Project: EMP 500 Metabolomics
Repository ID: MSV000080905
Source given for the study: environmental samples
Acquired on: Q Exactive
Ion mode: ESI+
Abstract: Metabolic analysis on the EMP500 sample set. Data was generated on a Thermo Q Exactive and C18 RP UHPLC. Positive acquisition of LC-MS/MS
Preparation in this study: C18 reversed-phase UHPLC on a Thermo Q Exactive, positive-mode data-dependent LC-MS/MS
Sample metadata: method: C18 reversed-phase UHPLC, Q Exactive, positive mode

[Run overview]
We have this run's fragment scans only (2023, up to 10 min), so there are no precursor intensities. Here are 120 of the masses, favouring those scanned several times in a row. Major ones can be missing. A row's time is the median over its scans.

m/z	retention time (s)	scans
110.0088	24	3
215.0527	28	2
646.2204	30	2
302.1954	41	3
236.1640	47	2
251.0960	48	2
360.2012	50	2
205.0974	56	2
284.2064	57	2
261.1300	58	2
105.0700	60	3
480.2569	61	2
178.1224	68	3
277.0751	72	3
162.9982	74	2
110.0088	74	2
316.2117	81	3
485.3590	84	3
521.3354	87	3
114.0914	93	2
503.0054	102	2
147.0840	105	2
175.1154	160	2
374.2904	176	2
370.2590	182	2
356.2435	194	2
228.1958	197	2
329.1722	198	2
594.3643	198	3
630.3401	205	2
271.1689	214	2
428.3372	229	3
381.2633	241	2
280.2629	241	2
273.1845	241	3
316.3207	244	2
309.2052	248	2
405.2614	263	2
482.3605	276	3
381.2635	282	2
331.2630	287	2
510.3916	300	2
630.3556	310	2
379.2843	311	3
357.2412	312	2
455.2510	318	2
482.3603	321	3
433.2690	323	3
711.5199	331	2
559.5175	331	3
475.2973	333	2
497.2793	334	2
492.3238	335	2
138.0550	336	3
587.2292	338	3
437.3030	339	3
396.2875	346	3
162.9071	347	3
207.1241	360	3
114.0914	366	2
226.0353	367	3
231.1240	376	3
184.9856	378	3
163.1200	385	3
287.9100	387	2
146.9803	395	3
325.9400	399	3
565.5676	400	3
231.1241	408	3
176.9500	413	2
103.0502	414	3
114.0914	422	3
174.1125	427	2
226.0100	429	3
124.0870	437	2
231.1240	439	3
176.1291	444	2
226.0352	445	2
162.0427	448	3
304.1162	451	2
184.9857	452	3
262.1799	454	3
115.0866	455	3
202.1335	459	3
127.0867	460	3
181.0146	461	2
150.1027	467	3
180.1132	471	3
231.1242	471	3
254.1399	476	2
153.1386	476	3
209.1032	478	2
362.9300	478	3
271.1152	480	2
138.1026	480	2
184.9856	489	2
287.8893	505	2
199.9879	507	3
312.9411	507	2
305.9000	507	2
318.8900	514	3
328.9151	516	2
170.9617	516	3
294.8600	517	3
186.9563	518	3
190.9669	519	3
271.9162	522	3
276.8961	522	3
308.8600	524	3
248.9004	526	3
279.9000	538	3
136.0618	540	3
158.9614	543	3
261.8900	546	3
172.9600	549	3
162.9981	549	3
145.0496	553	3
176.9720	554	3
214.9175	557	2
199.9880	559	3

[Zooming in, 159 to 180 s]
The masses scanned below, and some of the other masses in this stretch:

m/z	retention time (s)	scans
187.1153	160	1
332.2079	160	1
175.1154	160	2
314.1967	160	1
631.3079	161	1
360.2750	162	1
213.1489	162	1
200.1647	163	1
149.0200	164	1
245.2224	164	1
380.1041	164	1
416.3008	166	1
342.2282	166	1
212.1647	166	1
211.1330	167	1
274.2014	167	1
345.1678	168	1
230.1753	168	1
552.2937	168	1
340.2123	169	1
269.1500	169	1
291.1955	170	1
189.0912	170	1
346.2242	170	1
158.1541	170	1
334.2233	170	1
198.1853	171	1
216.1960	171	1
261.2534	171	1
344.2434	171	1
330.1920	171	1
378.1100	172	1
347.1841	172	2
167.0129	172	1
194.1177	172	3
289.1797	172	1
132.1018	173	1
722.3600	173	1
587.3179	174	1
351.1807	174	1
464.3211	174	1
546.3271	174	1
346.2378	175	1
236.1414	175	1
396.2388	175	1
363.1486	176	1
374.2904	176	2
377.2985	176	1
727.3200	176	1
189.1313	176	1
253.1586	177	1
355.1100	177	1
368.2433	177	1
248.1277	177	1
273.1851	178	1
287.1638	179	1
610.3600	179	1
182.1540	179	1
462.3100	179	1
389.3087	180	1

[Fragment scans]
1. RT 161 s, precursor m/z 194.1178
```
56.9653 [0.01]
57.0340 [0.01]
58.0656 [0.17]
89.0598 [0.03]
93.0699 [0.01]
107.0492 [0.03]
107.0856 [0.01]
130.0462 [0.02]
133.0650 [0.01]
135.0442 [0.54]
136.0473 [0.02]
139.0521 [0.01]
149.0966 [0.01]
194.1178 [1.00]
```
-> C11H16NO2+; most likely C11H16NO2 as [M]+. No structure assigned.
Peak assignments: 194.1178 C11H16NO2+ precursor | 135.0442 C8H7O2+ (C3H9N lost) | 107.0492 C7H7O+ (C4H9NO lost) | 58.0656 C3H8N+
Possible structures for C11H16NO2 [M]+ (probability): (4-carboxyphenyl)methyl-trimethylazanium, C[N+](C)(C)Cc1ccc(C(=O)O)cc1 57% | (3-carboxyphenyl)methyl-trimethylazanium, C[N+](C)(C)Cc1cccc(C(=O)O)c1 6% | not listed 37%

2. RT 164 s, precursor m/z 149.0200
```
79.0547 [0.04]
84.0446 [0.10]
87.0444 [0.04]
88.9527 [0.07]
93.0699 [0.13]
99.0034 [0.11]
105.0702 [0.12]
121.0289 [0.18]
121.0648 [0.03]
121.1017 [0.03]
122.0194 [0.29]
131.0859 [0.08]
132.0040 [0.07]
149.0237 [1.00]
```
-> Likely inorganic or metal-containing ion. A better scan would help confirm this.

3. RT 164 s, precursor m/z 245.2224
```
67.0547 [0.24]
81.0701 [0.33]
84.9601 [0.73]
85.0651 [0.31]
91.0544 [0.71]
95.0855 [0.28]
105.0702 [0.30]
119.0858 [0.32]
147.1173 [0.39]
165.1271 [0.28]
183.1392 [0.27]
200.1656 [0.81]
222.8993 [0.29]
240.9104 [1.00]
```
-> Best ion formula, uncertain: C13H29N2O2+. Another ion of the same compound would help confirm this.
Peak assignments: 200.1656 C11H22NO2+ (C2H7N lost) | 119.0858 C9H11+ | 105.0702 C8H9+ | 95.0855 C7H11+ | 91.0544 C7H7+ | 85.0651 C5H9O+ | 81.0701 C6H9+ | 67.0547 C5H7+

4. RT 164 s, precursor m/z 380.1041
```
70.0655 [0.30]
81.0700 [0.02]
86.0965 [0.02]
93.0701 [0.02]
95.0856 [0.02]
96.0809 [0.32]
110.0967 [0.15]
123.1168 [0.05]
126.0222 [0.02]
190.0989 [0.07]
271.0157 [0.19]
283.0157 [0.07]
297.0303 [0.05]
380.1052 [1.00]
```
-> Fragments with one fitting formula: 123.1168 C9H15+, 110.0967 C7H12N+, 96.0809 C6H10N+, 95.0856 C7H11+, 93.0701 C7H9+, 86.0965 C5H12N+, 81.0700 C6H9+, 70.0655 C4H8N+.

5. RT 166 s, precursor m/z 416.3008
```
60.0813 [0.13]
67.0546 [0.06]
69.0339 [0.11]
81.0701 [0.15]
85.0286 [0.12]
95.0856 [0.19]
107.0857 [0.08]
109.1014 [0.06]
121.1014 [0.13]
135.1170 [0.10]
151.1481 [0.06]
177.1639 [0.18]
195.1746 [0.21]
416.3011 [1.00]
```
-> Lipid: CAR 15:1;O2 (C22H41NO6, [M+H]+). The places of the oxygens and of any double bond are not determined.
Peak assignments: 416.3011 C22H42NO6+ precursor | 195.1746 C13H23O+ | 177.1639 C13H21+ | 151.1481 C11H19+ | 135.1170 C10H15+ | 121.1014 C9H13+ | 109.1014 C8H13+ | 107.0857 C8H11+ | 95.0856 C7H11+ | 85.0286 C4H5O2+ | 81.0701 C6H9+ | 69.0339 C4H5O+ | 67.0546 C5H7+ | 60.0813 C3H10N+

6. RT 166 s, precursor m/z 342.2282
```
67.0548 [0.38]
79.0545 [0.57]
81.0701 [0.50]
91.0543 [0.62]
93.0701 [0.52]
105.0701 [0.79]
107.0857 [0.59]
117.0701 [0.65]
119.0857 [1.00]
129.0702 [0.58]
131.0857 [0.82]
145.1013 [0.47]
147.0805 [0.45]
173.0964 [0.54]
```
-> C18H32NO5+; most likely C18H28O5 as [M+NH4]+. No structure assigned.
Peak assignments: 173.0964 C12H13O+ | 147.0805 C10H11O+ | 145.1013 C11H13+ | 131.0857 C10H11+ | 129.0702 C10H9+ | 119.0857 C9H11+ | 117.0701 C9H9+ | 107.0857 C8H11+ | 105.0701 C8H9+ | 93.0701 C7H9+ | 91.0543 C7H7+ | 81.0701 C6H9+ | 79.0545 C6H7+ | 67.0548 C5H7+

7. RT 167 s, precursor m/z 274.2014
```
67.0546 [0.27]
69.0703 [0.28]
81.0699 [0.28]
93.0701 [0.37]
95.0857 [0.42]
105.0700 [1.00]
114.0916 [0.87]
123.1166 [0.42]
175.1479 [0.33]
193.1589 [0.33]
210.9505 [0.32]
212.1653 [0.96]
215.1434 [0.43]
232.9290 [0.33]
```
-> Best ion formula, uncertain: C14H28NO4+.
Peak assignments: 212.1653 C12H22NO2+ (C2H6O2 lost) | 193.1589 C13H21O+ | 175.1479 C13H19+ | 123.1166 C9H15+ | 114.0916 C6H12NO+ | 105.0700 C8H9+ | 95.0857 C7H11+ | 93.0701 C7H9+ | 81.0699 C6H9+ | 69.0703 C5H9+ | 67.0546 C5H7+

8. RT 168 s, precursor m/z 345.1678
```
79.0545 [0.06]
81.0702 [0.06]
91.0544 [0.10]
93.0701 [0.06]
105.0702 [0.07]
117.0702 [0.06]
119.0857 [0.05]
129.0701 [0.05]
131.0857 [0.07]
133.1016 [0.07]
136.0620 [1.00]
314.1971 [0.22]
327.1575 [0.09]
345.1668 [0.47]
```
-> Best ion formula, uncertain: C20H25O5+. A better scan would help confirm this. Some main peaks are unassigned, so the spectrum may be mixed.

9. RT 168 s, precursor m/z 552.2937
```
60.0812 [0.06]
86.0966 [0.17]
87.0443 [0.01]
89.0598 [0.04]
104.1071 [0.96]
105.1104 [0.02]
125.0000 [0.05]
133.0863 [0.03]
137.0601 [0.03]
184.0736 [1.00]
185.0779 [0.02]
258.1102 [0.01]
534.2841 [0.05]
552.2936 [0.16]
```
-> Candidate ion formulas, none certain: C30H43NNaO7+ 0.57. If right, neutral C30H43NO7, [M+Na]+. Assuming C30H43NNaO7+: assigned ions: 534.2841 C30H41NNaO6+, 104.1071 C5H14NO+, 86.0966 C5H12N+, 60.0812 C3H10N+.

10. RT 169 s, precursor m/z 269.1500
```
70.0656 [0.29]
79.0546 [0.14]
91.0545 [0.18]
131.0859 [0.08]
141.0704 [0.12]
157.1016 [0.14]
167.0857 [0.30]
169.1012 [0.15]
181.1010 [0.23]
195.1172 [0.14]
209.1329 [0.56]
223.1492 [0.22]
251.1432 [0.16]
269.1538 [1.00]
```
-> Fragments with one fitting formula: 157.1016 C12H13+, 131.0859 C10H11+, 91.0545 C7H7+, 79.0546 C6H7+, 70.0656 C4H8N+.

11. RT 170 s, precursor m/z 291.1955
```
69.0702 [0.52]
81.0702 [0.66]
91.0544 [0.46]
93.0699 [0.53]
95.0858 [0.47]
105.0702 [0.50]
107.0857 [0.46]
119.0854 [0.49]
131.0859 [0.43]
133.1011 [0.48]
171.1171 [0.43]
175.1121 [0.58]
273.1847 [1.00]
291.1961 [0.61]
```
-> Mass differences fit H2O to 273.1847. Fragments with one fitting formula: 171.1171 C13H15+, 133.1011 C10H13+, 131.0859 C10H11+, 119.0854 C9H11+, 107.0857 C8H11+, 105.0702 C8H9+, 95.0858 C7H11+, 93.0699 C7H9+, 91.0544 C7H7+, 81.0702 C6H9+, 69.0702 C5H9+.

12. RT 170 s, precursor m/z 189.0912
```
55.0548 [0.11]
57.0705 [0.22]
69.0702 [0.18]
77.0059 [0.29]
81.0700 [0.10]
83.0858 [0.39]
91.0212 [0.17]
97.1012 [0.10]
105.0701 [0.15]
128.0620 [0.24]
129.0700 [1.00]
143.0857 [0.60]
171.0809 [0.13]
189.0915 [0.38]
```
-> The ion is C12H13O2+.
Peak assignments: 189.0915 C12H13O2+ precursor | 171.0809 C12H11O+ (H2O lost) | 143.0857 C11H11+ (CH2O2 lost) | 129.0700 C10H9+ (C2H4O2 lost) | 128.0620 C10H8+• | 105.0701 C8H9+ (C4H4O2 lost) | 81.0700 C6H9+ | 69.0702 C5H9+ | 57.0705 C4H9+ | 55.0548 C4H7+

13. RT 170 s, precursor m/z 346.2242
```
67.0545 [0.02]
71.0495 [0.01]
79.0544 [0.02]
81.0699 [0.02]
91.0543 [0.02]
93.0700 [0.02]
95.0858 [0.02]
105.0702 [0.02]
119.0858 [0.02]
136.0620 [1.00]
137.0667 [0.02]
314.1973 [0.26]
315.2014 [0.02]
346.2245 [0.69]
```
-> Best ion formula, uncertain: C18H28N5O2+.
Peak assignments: 346.2245 C18H28N5O2+ precursor | 314.1973 C17H24N5O+ (CH4O lost) | 136.0620 C5H6N5+
Possible structures for C18H27N5O2 [M+H]+ (probability): N#Cc1cnc(NC2CCC(O)CC2)nc1NC1CCCCC(O)C1 16% | COC1CCC(Nc2ncc(C#N)c(NC3CCCC(O)C3)n2)CC1 6% | COC1CCC(Nc2ncc(C#N)c(NC3CCCC3CO)n2)CC1 4% | not listed 74%

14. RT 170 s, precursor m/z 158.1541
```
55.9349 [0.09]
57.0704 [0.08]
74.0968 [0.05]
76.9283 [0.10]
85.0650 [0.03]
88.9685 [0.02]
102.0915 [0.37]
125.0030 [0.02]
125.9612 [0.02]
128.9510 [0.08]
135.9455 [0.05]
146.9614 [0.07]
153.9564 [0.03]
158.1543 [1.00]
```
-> C9H20NO+; most likely C9H19NO as [M+H]+. No structure assigned.
Peak assignments: 158.1543 C9H20NO+ precursor | 102.0915 C5H12NO+ (C4H8 lost) | 85.0650 C5H9O+ (C4H11N lost) | 74.0968 C4H12N+ (C5H8O lost) | 57.0704 C4H9+
Possible structures for C9H19NO [M+H]+ (probability): 3-methyl-N-(2-methylpropyl)butanamide, CC(C)CNC(=O)CC(C)C 6% | N-(2-methylpropyl)pentanamide, CCCCC(=O)NCC(C)C 6% | N,N-dibutylformamide, CCCCN(C=O)CCCC 5% | not listed 83%

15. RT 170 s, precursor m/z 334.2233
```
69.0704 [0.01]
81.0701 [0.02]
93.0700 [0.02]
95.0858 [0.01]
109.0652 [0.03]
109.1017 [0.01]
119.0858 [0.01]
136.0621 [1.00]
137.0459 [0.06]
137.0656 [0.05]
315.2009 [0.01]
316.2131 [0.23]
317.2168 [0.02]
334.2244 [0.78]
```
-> Best ion formula, uncertain: C16H32NO6+. A better scan would help confirm this.

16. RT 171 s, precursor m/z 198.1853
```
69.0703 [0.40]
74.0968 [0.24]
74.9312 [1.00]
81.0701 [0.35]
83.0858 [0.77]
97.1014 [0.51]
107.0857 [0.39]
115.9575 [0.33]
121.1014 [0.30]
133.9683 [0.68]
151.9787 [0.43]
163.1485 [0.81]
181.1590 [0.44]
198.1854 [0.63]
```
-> The ion is C12H24NO+.
Peak assignments: 198.1854 C12H24NO+ precursor | 181.1590 C12H21O+ (NH3 lost) | 163.1485 C12H19+ (H2O + NH3 lost) | 121.1014 C9H13+ | 107.0857 C8H11+ | 97.1014 C7H13+ | 83.0858 C6H11+ | 81.0701 C6H9+ | 74.0968 C4H12N+ | 69.0703 C5H9+

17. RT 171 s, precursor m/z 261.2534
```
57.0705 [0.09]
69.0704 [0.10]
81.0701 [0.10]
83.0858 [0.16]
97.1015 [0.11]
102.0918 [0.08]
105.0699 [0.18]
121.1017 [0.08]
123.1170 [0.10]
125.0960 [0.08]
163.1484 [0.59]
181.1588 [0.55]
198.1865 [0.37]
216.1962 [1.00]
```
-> Best ion formula, uncertain: C14H33N2O2+.
Peak assignments: 216.1962 C12H26NO2+ (C2H7N lost) | 198.1865 C12H24NO+ | 125.0960 C8H13O+ | 123.1170 C9H15+ | 121.1017 C9H13+ | 105.0699 C8H9+ | 102.0918 C5H12NO+ | 97.1015 C7H13+ | 83.0858 C6H11+ | 81.0701 C6H9+ | 69.0704 C5H9+ | 57.0705 C4H9+

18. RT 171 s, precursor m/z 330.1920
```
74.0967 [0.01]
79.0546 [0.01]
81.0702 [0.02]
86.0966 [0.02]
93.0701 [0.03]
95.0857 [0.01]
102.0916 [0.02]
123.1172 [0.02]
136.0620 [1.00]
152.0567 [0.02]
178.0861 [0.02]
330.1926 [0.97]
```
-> No annotation.

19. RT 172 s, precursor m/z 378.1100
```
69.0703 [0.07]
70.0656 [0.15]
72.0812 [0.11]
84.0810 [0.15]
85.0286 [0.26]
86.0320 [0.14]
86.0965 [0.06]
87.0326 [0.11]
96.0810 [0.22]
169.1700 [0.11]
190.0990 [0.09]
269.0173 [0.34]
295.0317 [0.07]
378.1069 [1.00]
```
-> Fragments with one fitting formula: 169.1700 C10H21N2+, 96.0810 C6H10N+, 86.0965 C5H12N+, 85.0286 C4H5O2+, 84.0810 C5H10N+, 72.0812 C4H10N+, 70.0656 C4H8N+, 69.0703 C5H9+.

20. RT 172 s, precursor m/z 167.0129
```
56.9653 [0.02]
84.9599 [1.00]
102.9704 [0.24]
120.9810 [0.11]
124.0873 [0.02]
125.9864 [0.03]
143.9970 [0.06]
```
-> Likely inorganic or metal-containing ion.

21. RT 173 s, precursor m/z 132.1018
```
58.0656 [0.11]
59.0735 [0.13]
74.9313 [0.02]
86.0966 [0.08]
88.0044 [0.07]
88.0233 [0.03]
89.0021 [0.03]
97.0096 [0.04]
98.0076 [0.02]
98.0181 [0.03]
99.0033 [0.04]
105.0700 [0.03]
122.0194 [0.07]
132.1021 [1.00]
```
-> The ion is C6H14NO2+. A better scan would help confirm this.

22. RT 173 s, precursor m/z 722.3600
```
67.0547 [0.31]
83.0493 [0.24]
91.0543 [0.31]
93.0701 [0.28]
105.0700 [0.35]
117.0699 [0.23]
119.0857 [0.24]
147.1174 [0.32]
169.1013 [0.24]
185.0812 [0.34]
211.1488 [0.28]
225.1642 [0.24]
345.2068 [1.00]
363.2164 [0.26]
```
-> Candidate ion formulas, none certain: C33H56NO16+ 0.73. Assuming C33H56NO16+: fragments: 363.2164 C21H31O5+, 345.2068 C21H29O4+, 225.1642 C17H21+, 211.1488 C16H19+, 185.0812 C9H13O4+, 169.1013 C13H13+, 147.1174 C11H15+, 119.0857 C9H11+, 117.0699 C9H9+, 105.0700 C8H9+, 93.0701 C7H9+, 91.0543 C7H7+, 83.0493 C5H7O+, 67.0547 C5H7+.

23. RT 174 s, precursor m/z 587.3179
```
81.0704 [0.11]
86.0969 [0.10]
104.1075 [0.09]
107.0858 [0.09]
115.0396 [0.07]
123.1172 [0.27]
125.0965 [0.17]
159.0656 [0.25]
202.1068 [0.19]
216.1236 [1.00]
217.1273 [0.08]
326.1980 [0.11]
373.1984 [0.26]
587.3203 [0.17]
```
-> Fragments with one fitting formula: 125.0965 C8H13O+, 123.1172 C9H15+, 115.0396 C5H7O3+, 107.0858 C8H11+, 104.1075 C5H14NO+, 86.0969 C5H12N+, 81.0704 C6H9+. Candidate ion formulas, none certain: C28H47N2O11+ 0.22.

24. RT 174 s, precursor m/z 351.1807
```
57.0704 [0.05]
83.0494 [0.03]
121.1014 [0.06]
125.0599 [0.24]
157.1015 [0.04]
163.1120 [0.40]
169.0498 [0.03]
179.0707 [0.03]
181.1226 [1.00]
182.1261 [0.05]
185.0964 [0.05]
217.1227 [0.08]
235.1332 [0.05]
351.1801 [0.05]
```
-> Best ion formula, uncertain: C19H27O6+.
Peak assignments: 351.1801 C19H27O6+ precursor | 235.1332 C14H19O3+ | 217.1227 C14H17O2+ | 185.0964 C13H13O+ | 181.1226 C11H17O2+ | 163.1120 C11H15O+ | 157.1015 C12H13+ | 125.0599 C7H9O2+ | 121.1014 C9H13+ | 57.0704 C4H9+

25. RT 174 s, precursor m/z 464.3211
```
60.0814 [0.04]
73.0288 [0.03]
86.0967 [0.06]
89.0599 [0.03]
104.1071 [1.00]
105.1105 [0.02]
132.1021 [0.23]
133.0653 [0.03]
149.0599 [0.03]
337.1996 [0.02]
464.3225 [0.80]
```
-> Fragments with one fitting formula: 132.1021 C6H14NO2+, 104.1071 C5H14NO+, 86.0967 C5H12N+. Candidate ion formulas, none certain: C23H46NO8+ 0.82; C27H46NO3S+ 0.16.

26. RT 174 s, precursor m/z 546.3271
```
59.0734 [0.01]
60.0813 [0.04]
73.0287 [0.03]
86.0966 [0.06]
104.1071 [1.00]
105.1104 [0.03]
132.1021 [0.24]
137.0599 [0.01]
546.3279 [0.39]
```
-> Fragments with one fitting formula: 132.1021 C6H14NO2+, 104.1071 C5H14NO+, 86.0966 C5H12N+. Candidate ion formulas, none certain: C27H48NO10+ 0.79.

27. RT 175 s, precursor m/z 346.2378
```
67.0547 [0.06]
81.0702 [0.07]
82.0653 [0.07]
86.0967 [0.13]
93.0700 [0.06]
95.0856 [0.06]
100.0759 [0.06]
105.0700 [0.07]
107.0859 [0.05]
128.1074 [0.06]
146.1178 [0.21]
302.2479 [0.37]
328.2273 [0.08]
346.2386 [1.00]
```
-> C21H32NO3+; most likely C21H31NO3 as [M+H]+. No structure assigned.
Peak assignments: 346.2386 C21H32NO3+ precursor | 328.2273 C21H30NO2+ (H2O lost) | 302.2479 C20H32NO+ (CO2 lost) | 146.1178 C7H16NO2+ | 128.1074 C7H14NO+ | 107.0859 C8H11+ | 105.0700 C8H9+ | 100.0759 C5H10NO+ | 95.0856 C7H11+ | 93.0700 C7H9+ | 86.0967 C5H12N+ | 82.0653 C5H8N+ | 81.0702 C6H9+ | 67.0547 C5H7+
Possible structures for C21H31NO3 [M+H]+ (probability): Samandaridine, CC12CCC3C(CCC4CC5NCC(O5)C43C)C1CC1OC(=O)CC12 16% | CC12CCC3C(CCC4CC5NCC(O5)C43C)C1C1OC(=O)CC1C2 14% | CC12CCC3C(CCC4CCN5CCC43C5O)C1CC1OC(=O)CC12 13% | not listed 57%

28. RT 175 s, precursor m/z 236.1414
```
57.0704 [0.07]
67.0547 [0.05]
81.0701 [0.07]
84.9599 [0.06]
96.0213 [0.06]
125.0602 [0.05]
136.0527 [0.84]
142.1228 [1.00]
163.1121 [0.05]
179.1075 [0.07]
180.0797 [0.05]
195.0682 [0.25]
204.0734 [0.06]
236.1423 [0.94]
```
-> Best ion formula, uncertain: C12H23KNO+. Another ion of the same compound would help confirm this.
Peak assignments: 236.1423 C12H23KNO+ precursor | 142.1228 C8H16NO+ (C4H7K lost) | 136.0527 C6H11KN+ | 96.0213 C3H7KN+ | 81.0701 C6H9+ | 67.0547 C5H7+ | 57.0704 C4H9+

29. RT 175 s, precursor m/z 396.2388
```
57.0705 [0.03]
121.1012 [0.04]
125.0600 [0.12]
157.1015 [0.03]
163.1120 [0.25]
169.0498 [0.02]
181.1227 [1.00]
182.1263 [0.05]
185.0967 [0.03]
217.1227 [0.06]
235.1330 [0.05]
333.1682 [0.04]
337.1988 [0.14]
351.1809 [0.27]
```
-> C21H34NO6+; most likely C21H30O6 as [M+NH4]+. No structure assigned.
Peak assignments: 351.1809 C19H27O6+ (C2H7N lost) | 235.1330 C14H19O3+ | 217.1227 C14H17O2+ | 181.1227 C11H17O2+ | 163.1120 C11H15O+ | 125.0600 C7H9O2+

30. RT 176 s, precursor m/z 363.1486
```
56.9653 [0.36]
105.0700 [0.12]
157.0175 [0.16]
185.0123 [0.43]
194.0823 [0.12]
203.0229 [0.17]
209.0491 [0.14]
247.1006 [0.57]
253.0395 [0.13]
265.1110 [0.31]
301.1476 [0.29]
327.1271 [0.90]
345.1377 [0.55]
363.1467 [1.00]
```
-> Mass differences fit H2O to 345.1377, 2 H2O to 327.1271. Candidate ion formulas, none certain: C17H23N4O3S+ 0.50. If right, neutral C17H22N4O3S, [M+H]+. Assuming C17H23N4O3S+: fragments: 345.1377 C17H21N4O2S+, 327.1271 C17H19N4OS+, 301.1476 C16H21N4S+, 265.1110 C12H17N4OS+, 253.0395 C9H9N4O3S+, 247.1006 C12H15N4S+, 209.0491 C8H9N4OS+, 203.0229 C5H7N4O3S+, 194.0823 C10H12NO3+, 185.0123 C5H5N4O2S+, 157.0175 C4H5N4OS+, 105.0700 C8H9+.

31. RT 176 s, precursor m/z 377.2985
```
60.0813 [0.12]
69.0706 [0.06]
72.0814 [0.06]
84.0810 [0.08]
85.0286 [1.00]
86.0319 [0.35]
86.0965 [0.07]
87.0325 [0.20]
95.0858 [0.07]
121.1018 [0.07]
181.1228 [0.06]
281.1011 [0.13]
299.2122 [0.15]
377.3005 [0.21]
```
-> Fragments with one fitting formula: 121.1018 C9H13+, 95.0858 C7H11+, 86.0965 C5H12N+, 85.0286 C4H5O2+, 84.0810 C5H10N+, 72.0814 C4H10N+, 69.0706 C5H9+, 60.0813 C3H10N+.

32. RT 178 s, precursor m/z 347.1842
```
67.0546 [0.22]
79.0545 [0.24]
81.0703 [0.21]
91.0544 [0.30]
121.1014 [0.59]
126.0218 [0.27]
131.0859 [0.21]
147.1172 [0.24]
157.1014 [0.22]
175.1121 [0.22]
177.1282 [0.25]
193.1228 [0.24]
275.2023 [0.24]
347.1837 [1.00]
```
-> Best ion formula, uncertain: C20H27O5+. A better scan would help confirm this.
Peak assignments: 347.1837 C20H27O5+ precursor | 275.2023 C18H27O2+ (C2O3 lost) | 193.1228 C12H17O2+ | 177.1282 C12H17O+ | 175.1121 C12H15O+ | 157.1014 C12H13+ | 147.1172 C11H15+ | 131.0859 C10H11+ | 121.1014 C9H13+ | 91.0544 C7H7+ | 81.0703 C6H9+ | 79.0545 C6H7+ | 67.0546 C5H7+

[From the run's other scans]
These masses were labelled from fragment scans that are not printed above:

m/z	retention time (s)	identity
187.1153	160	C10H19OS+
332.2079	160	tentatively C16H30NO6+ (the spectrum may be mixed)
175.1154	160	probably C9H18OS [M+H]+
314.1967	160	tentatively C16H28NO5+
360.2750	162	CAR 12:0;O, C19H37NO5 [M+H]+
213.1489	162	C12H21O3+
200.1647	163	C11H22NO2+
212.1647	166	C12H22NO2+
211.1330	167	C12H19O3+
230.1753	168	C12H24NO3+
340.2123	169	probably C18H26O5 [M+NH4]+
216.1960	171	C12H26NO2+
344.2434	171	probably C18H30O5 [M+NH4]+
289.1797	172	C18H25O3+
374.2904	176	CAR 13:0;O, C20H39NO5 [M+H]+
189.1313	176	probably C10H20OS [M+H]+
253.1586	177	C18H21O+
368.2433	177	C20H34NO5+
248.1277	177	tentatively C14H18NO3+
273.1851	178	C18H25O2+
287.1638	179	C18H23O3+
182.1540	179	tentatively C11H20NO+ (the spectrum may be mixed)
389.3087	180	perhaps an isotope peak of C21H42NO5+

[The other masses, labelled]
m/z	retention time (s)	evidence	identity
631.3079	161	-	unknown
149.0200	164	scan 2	probably an inorganic or metal-containing ion
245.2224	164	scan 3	tentatively C13H29N2O2+
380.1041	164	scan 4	unknown
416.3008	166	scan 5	CAR 15:1;O2, C22H41NO6 [M+H]+
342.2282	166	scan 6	probably C18H28O5 [M+NH4]+
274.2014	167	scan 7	tentatively C14H28NO4+
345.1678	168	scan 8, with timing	tentatively C20H25O5+ (the spectrum may be mixed), though it may just be [M+Na]+ of the molecule that gives 340.2123 (C18H26O5)
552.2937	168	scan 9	unknown
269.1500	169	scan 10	unknown
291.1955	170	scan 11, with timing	probably [M+H-2H2O]+ of the molecule that gives 344.2434 (C18H30O5)
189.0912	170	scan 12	C12H13O2+
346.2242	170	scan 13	tentatively C18H28N5O2+
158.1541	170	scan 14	probably C9H19NO [M+H]+
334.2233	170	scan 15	tentatively C16H32NO6+
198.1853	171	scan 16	C12H24NO+
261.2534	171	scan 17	tentatively C14H33N2O2+
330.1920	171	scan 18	unknown
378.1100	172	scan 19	unknown
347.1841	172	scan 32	tentatively C20H27O5+
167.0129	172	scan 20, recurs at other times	probably an inorganic or metal-containing ion (perhaps background, or a peak's tail)
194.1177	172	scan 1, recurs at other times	probably C11H16NO2 [M]+ (perhaps background, or a peak's tail)
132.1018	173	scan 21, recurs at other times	probably C6H14NO2+ (perhaps background, or a peak's tail)
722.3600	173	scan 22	unknown
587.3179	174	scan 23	unknown
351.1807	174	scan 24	tentatively C19H27O6+
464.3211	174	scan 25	unknown
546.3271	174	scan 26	unknown
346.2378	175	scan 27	probably C21H31NO3 [M+H]+
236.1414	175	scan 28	tentatively C12H23KNO+
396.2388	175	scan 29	probably C21H30O6 [M+NH4]+
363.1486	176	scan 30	unknown
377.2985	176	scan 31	unknown
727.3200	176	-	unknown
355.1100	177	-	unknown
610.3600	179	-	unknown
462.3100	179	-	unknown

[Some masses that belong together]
- At 171 s, 2 masses probably come from one molecule, C18H30O5: 344.2434 [M+NH4]+ and 291.1955 [M+H-2H2O]+.